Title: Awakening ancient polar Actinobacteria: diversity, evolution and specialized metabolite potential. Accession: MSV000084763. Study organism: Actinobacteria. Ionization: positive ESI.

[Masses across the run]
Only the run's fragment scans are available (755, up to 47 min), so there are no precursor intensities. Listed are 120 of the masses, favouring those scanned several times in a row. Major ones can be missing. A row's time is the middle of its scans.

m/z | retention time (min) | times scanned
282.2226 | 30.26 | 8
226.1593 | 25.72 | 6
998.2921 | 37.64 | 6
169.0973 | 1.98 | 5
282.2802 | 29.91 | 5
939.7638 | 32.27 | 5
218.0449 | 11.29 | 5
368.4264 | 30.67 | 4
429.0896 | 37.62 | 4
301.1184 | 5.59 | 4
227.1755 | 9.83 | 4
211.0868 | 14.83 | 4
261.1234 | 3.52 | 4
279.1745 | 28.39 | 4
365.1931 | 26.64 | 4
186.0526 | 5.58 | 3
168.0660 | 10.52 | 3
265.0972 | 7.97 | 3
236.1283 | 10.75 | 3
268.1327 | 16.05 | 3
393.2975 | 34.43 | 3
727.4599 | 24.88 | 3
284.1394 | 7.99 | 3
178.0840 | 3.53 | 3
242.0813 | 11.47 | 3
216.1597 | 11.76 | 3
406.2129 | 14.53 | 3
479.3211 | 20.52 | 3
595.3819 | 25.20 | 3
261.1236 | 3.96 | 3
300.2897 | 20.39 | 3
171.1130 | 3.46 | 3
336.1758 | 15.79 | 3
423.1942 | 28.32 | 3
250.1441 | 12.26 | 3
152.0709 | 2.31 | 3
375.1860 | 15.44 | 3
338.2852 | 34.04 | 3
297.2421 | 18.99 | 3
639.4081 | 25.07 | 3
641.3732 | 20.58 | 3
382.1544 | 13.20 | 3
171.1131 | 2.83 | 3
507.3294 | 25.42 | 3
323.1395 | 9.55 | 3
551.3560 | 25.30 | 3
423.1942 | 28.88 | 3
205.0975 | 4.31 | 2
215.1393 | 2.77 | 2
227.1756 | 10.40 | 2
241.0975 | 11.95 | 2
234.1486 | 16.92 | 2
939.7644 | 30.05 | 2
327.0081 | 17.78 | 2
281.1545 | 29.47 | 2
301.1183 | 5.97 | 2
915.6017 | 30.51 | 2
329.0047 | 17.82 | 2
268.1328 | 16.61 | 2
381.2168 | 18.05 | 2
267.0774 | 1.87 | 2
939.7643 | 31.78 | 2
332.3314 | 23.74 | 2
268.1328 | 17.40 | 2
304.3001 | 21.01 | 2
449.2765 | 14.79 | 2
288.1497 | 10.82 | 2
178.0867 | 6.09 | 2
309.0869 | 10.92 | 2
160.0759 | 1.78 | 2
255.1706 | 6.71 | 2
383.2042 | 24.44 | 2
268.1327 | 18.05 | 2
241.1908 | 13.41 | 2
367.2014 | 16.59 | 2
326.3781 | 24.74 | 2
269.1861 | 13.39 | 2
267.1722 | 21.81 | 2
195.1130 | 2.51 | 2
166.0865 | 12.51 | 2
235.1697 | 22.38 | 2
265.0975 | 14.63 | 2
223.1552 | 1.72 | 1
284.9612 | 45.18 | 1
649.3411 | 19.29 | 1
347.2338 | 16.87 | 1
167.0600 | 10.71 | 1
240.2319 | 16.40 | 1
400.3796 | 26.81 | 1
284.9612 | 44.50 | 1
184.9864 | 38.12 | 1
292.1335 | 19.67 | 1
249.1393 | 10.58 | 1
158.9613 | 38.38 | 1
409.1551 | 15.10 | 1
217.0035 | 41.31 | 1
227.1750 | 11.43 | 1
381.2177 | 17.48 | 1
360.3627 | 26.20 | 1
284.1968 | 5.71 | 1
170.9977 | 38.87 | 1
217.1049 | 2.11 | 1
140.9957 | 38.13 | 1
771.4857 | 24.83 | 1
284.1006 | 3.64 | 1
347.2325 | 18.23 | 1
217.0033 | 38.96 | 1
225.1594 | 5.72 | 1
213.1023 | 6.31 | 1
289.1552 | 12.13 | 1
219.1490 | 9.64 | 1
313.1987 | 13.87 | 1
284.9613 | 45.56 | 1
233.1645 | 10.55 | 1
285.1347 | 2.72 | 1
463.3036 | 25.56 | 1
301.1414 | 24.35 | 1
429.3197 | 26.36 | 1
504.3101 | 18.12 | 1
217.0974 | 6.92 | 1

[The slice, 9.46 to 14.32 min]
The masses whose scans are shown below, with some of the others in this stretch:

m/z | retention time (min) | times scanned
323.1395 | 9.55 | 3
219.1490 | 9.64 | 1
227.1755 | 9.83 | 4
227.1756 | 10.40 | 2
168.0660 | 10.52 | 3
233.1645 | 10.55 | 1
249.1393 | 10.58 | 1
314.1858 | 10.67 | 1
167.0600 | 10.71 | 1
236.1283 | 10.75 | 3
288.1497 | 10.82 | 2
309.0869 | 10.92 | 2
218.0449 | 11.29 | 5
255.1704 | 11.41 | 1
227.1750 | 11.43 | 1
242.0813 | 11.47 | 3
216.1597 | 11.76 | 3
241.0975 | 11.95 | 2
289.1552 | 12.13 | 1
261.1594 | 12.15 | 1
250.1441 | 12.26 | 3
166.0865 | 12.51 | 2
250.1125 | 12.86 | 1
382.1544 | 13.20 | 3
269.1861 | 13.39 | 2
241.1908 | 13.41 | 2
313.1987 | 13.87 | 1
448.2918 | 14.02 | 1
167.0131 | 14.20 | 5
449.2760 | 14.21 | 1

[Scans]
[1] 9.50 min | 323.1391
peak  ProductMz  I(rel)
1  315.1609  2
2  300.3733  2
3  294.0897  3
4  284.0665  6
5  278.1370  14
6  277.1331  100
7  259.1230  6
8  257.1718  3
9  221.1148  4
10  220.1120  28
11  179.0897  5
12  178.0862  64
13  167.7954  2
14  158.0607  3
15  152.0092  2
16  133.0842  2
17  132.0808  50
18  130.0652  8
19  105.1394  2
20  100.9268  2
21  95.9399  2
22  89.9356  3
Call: Ion C19H19N2O3+, likely [M+H]+ of C19H18N2O3; structure open.
Peak assignments:
- 130.0652 = C9H8N+ (loss of C10H11NO3)
- 132.0808 = C9H10N+ (loss of C10H9NO3)
- 178.0862 = C10H12NO2+ (loss of C9H7NO)
- 220.1120 = C16H14N+ (loss of C3H5NO3)
- 259.1230 = C18H15N2+ (loss of CH2O2 + H2O)
- 277.1331 = C18H17N2O+ (loss of CH2O2)

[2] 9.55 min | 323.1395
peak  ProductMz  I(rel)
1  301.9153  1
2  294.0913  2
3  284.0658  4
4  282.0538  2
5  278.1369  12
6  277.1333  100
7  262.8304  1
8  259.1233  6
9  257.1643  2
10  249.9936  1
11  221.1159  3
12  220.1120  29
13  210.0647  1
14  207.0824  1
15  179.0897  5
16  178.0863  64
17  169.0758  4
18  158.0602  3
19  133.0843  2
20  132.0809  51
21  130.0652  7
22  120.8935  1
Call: Ion C19H19N2O3+, likely [M+H]+ of C19H18N2O3; structure open.
Peak assignments:
- 130.0652 = C9H8N+ (loss of C10H11NO3)
- 132.0809 = C9H10N+ (loss of C10H9NO3)
- 178.0863 = C10H12NO2+ (loss of C9H7NO)
- 220.1120 = C16H14N+ (loss of C3H5NO3)
- 259.1233 = C18H15N2+ (loss of CH2O2 + H2O)
- 277.1333 = C18H17N2O+ (loss of CH2O2)

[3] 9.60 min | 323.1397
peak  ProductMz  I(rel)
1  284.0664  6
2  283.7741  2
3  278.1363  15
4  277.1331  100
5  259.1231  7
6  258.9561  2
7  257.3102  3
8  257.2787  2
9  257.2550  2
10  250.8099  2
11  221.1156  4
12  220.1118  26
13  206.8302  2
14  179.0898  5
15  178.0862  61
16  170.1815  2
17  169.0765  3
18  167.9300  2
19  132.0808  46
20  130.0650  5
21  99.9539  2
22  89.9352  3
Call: Ion C19H19N2O3+, likely [M+H]+ of C19H18N2O3; structure open.
Peak assignments:
- 130.0650 = C9H8N+ (loss of C10H11NO3)
- 132.0808 = C9H10N+ (loss of C10H9NO3)
- 178.0862 = C10H12NO2+ (loss of C9H7NO)
- 220.1118 = C16H14N+ (loss of C3H5NO3)
- 259.1231 = C18H15N2+ (loss of CH2O2 + H2O)
- 277.1331 = C18H17N2O+ (loss of CH2O2)

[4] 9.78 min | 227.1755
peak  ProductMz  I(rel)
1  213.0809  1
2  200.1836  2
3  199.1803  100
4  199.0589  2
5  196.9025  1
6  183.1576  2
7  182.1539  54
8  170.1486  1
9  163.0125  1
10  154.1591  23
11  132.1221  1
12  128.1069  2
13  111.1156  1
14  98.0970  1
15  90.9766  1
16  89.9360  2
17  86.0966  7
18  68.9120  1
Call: Ion C12H23N2O2+, likely [M+H]+ of C12H22N2O2; structure open. Class: Carboxylic acids and derivatives.
Structure candidates for C12H22N2O2 [M+H]+, most likely first:
- 0.28 Cyclo(L-leucyl-leucyl), CC(C)CC1NC(=O)C(CC(C)C)NC1=O
- 0.14 Cyclo-(Leu-Ile), CCC(C)C1N=C(O)C(CC(C)C)N=C1O
- 0.07 cyclo(L-isoleucyl-isoleucyl), CCC(C)C1NC(=O)C(C(C)CC)NC1=O
- 0.51 other
Peak assignments:
- 86.0966 = C5H12N+ (loss of C7H11NO2)
- 154.1591 = C10H20N+ (loss of C2H3NO2)
- 182.1539 = C11H20NO+ (loss of CH3NO)
- 199.1803 = C11H23N2O+ (loss of CO)

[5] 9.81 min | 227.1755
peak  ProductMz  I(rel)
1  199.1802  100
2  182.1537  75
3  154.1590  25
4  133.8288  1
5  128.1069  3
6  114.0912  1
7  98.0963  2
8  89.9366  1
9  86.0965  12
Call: Ion C12H23N2O2+, likely [M+H]+ of C12H22N2O2; structure open. Class: Carboxylic acids and derivatives.
Structure candidates for C12H22N2O2 [M+H]+, most likely first:
- 0.28 Cyclo(L-leucyl-leucyl), CC(C)CC1NC(=O)C(CC(C)C)NC1=O
- 0.14 Cyclo-(Leu-Ile), CCC(C)C1N=C(O)C(CC(C)C)N=C1O
- 0.07 cyclo(L-isoleucyl-isoleucyl), CCC(C)C1NC(=O)C(C(C)CC)NC1=O
- 0.51 other
Peak assignments:
- 86.0965 = C5H12N+ (loss of C7H11NO2)
- 154.1590 = C10H20N+ (loss of C2H3NO2)
- 182.1537 = C11H20NO+ (loss of CH3NO)
- 199.1802 = C11H23N2O+ (loss of CO)

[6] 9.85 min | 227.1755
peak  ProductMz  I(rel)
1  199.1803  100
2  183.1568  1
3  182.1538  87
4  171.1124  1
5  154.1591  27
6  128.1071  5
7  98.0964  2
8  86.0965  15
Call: Ion C12H23N2O2+, likely [M+H]+ of C12H22N2O2; structure open.
Structure candidates for C12H22N2O2 [M+H]+, most likely first:
- 0.28 Cyclo(L-leucyl-leucyl), CC(C)CC1NC(=O)C(CC(C)C)NC1=O
- 0.14 Cyclo-(Leu-Ile), CCC(C)C1N=C(O)C(CC(C)C)N=C1O
- 0.07 cyclo(L-isoleucyl-isoleucyl), CCC(C)C1NC(=O)C(C(C)CC)NC1=O
- 0.51 other
Peak assignments:
- 86.0965 = C5H12N+ (loss of C7H11NO2)
- 128.1071 = C7H14NO+ (loss of C5H9NO)
- 154.1591 = C10H20N+ (loss of C2H3NO2)
- 182.1538 = C11H20NO+ (loss of CH3NO)
- 199.1803 = C11H23N2O+ (loss of CO)

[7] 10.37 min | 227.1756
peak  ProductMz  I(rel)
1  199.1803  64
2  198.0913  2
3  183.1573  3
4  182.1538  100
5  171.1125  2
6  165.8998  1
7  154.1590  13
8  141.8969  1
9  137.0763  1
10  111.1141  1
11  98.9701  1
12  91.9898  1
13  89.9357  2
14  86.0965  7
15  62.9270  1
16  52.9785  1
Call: Ion C12H23N2O2+, likely [M+H]+ of C12H22N2O2; structure open.
Structure candidates for C12H22N2O2 [M+H]+, most likely first:
- 0.28 Cyclo(L-leucyl-leucyl), CC(C)CC1NC(=O)C(CC(C)C)NC1=O
- 0.14 Cyclo-(Leu-Ile), CCC(C)C1N=C(O)C(CC(C)C)N=C1O
- 0.07 cyclo(L-isoleucyl-isoleucyl), CCC(C)C1NC(=O)C(C(C)CC)NC1=O
- 0.51 other
Peak assignments:
- 86.0965 = C5H12N+ (loss of C7H11NO2)
- 154.1590 = C10H20N+ (loss of C2H3NO2)
- 182.1538 = C11H20NO+ (loss of CH3NO)
- 199.1803 = C11H23N2O+ (loss of CO)

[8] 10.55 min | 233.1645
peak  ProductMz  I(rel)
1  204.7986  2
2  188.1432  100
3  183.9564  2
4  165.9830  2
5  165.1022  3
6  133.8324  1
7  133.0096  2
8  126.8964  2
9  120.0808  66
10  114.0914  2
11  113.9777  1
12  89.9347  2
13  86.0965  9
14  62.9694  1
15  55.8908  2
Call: Composition C14H21N2O+; not identified further.
Peak assignments:
- 86.0965 = C5H12N+ (loss of C9H9NO)
- 120.0808 = C8H10N+ (loss of C6H11NO)
- 188.1432 = C13H18N+ (loss of CH3NO)

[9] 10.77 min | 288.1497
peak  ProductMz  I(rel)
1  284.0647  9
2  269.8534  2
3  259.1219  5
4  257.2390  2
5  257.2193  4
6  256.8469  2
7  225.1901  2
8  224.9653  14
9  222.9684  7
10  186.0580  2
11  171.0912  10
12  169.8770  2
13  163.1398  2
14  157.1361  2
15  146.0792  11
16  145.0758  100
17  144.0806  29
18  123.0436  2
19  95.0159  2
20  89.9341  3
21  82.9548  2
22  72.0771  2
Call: Low-mass fragments fit 144.0806 C10H10N+.

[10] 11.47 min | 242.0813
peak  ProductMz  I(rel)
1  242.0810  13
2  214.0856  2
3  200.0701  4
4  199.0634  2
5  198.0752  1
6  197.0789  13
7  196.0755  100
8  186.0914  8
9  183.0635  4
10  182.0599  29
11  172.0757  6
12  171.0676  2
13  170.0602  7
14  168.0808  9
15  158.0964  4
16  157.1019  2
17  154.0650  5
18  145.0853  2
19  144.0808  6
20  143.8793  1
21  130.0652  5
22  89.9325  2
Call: Precursor loses CH2O2 to 196.0755, C2H4O2 to 182.0599. Candidate ion formulas, none certain: C14H12NO3+ 0.74. Top candidate: [M+H]+ of C14H11NO3. If C14H12NO3+: peaks explained: 196.0755 C13H10NO+, 186.0914 C12H12NO+, 182.0599 C12H8NO+, 172.0757 C11H10NO+, 170.0602 C11H8NO+, 168.0808 C12H10N+, 154.0650 C11H8N+, 144.0808 C10H10N+, 130.0652 C9H8N+. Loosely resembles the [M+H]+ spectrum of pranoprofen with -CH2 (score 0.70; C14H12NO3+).

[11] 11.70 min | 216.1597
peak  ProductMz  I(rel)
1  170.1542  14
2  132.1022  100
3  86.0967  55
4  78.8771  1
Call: Ion C11H22NO3+, likely [M+H]+ of C11H21NO3; structure open.
Structure candidates for C11H21NO3 [M+H]+, most likely first:
- 0.05 4-methyl-2-(3-methylbutanoylamino)pentanoic acid, CC(C)CC(=O)NC(CC(C)C)C(=O)O (in silico)
- 0.05 4-methyl-2-(2-methylbutanoylamino)pentanoic acid, CCC(C)C(=O)NC(CC(C)C)C(=O)O
- 0.90 other
Peak assignments:
- 86.0967 = C5H12N+ (loss of C6H10O3)
- 132.1022 = C6H14NO2+ (loss of C5H8O)
- 170.1542 = C10H20NO+ (loss of CH2O2)

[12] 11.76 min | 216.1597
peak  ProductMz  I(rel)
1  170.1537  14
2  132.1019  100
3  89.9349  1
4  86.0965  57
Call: Ion C11H22NO3+, likely [M+H]+ of C11H21NO3; structure open. Class: Carboxylic acids and derivatives.
Structure candidates for C11H21NO3 [M+H]+, most likely first:
- 0.05 4-methyl-2-(3-methylbutanoylamino)pentanoic acid, CC(C)CC(=O)NC(CC(C)C)C(=O)O (in silico)
- 0.05 4-methyl-2-(2-methylbutanoylamino)pentanoic acid, CCC(C)C(=O)NC(CC(C)C)C(=O)O
- 0.90 other
Peak assignments:
- 86.0965 = C5H12N+ (loss of C6H10O3)
- 132.1019 = C6H14NO2+ (loss of C5H8O)
- 170.1537 = C10H20NO+ (loss of CH2O2)

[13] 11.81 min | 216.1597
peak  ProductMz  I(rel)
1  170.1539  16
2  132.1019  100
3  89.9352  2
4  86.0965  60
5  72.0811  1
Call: Ion C11H22NO3+, likely [M+H]+ of C11H21NO3; structure open.
Structure candidates for C11H21NO3 [M+H]+, most likely first:
- 0.05 4-methyl-2-(3-methylbutanoylamino)pentanoic acid, CC(C)CC(=O)NC(CC(C)C)C(=O)O (in silico)
- 0.05 4-methyl-2-(2-methylbutanoylamino)pentanoic acid, CCC(C)C(=O)NC(CC(C)C)C(=O)O
- 0.90 other
Peak assignments:
- 86.0965 = C5H12N+ (loss of C6H10O3)
- 132.1019 = C6H14NO2+ (loss of C5H8O)
- 170.1539 = C10H20NO+ (loss of CH2O2)

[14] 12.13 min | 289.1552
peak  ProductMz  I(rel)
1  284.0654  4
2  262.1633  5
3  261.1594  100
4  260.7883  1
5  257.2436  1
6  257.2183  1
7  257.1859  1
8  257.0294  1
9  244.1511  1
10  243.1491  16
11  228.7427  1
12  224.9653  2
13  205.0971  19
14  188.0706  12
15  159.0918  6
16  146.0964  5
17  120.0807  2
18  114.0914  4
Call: Ion formula probably C16H21N2O3+.
Peak assignments:
- 114.0914 = C6H12NO+ (loss of C10H9NO2)
- 146.0964 = C10H12N+ (loss of C6H9NO3)
- 159.0918 = C10H11N2+ (loss of C6H10O3)
- 188.0706 = C11H10NO2+ (loss of C5H11NO)
- 205.0971 = C11H13N2O2+ (loss of C5H8O)
- 243.1491 = C15H19N2O+ (loss of CH2O2)
- 261.1594 = C15H21N2O2+ (loss of CO)

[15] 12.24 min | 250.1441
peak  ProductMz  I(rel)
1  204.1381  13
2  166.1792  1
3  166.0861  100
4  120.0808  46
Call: Composition C14H20NO3+; not identified further. Class: Carboxylic acids and derivatives.
Peak assignments:
- 120.0808 = C8H10N+ (loss of C6H10O3)
- 166.0861 = C9H12NO2+ (loss of C5H8O)
- 204.1381 = C13H18NO+ (loss of CH2O2)

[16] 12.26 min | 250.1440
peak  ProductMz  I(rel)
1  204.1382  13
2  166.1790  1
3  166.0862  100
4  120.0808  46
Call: Composition C14H20NO3+; not identified further.
Peak assignments:
- 120.0808 = C8H10N+ (loss of C6H10O3)
- 166.0862 = C9H12NO2+ (loss of C5H8O)
- 204.1382 = C13H18NO+ (loss of CH2O2)

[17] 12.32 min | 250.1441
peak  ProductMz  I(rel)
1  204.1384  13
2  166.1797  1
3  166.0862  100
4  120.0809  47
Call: Composition C14H20NO3+; not identified further.
Peak assignments:
- 120.0809 = C8H10N+ (loss of C6H10O3)
- 166.0862 = C9H12NO2+ (loss of C5H8O)
- 204.1384 = C13H18NO+ (loss of CH2O2)

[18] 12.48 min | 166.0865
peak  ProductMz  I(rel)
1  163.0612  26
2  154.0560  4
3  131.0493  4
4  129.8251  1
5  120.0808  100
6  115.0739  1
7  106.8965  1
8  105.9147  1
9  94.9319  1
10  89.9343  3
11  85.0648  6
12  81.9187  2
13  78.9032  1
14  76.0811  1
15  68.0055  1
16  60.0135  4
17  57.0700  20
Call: Ion C9H12NO2+, likely [M+H]+ of C9H11NO2; structure open.
Structure candidates for C9H11NO2 [M+H]+, most likely first:
- 0.39 Phenylalanine, NC(Cc1ccccc1)C(=O)O
- 0.61 other
Peak assignments:
- 57.0700 = C4H9+ (loss of C5H3NO2)
- 85.0648 = C5H9O+ (loss of C4H3NO)
- 120.0808 = C8H10N+ (loss of CH2O2)
- 131.0493 = C9H7O+ (loss of H2O + NH3)

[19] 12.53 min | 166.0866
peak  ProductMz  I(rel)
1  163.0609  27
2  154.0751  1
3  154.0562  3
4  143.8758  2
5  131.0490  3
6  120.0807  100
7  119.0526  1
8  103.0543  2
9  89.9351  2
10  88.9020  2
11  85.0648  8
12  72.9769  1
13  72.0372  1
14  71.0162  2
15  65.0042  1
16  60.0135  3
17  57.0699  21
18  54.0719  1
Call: Ion C9H12NO2+, likely [M+H]+ of C9H11NO2; structure open.
Structure candidates, most likely first:
- 0.25 Phenylalanine, NC(Cc1ccccc1)C(=O)O as [M+H]+
- 0.15 Cinnamic acid, O=C(O)C=Cc1ccccc1 as [M+NH4]+
- 0.60 other
Peak assignments:
- 57.0699 = C4H9+ (loss of C5H3NO2)
- 85.0648 = C5H9O+ (loss of C4H3NO)
- 120.0807 = C8H10N+ (loss of CH2O2)

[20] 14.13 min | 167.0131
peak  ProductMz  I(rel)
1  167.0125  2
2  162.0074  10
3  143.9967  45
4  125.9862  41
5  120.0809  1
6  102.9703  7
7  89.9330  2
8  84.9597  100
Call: Likely inorganic or metal-containing ion.

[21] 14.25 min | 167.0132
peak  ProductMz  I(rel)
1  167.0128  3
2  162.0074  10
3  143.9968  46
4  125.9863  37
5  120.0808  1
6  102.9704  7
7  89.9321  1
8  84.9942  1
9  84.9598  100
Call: Likely inorganic or metal-containing ion.

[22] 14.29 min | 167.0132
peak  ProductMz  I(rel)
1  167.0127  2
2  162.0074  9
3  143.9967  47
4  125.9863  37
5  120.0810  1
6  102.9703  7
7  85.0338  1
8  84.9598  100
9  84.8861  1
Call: Likely inorganic or metal-containing ion.

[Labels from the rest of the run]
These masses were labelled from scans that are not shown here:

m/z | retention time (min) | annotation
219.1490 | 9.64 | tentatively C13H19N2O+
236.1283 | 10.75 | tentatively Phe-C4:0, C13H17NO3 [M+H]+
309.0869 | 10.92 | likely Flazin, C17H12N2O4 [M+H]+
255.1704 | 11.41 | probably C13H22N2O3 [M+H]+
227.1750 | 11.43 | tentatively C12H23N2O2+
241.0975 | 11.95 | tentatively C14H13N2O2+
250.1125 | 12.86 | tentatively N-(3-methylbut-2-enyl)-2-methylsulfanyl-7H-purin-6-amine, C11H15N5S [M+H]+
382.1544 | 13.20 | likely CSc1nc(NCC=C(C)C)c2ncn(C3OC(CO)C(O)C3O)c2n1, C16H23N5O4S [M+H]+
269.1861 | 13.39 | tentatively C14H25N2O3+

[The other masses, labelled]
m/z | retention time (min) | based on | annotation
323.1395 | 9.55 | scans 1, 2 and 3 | probably C19H18N2O3 [M+H]+
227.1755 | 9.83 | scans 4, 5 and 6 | probably C12H22N2O2 [M+H]+
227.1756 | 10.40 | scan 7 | probably C12H22N2O2 [M+H]+
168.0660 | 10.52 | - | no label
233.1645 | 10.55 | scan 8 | C14H21N2O+
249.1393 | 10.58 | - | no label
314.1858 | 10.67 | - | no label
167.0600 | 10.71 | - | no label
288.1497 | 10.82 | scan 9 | no label
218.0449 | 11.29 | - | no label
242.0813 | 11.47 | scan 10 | no label
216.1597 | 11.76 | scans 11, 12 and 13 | probably C11H21NO3 [M+H]+
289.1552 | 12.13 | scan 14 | tentatively C16H21N2O3+
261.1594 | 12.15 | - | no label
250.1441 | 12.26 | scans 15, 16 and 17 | C14H20NO3+
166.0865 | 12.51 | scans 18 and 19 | probably C9H11NO2 [M+H]+
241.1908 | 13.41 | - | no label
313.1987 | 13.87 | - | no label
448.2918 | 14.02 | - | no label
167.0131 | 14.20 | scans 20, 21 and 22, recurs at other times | probably an inorganic or metal-containing ion (perhaps background, or a peak's tail)
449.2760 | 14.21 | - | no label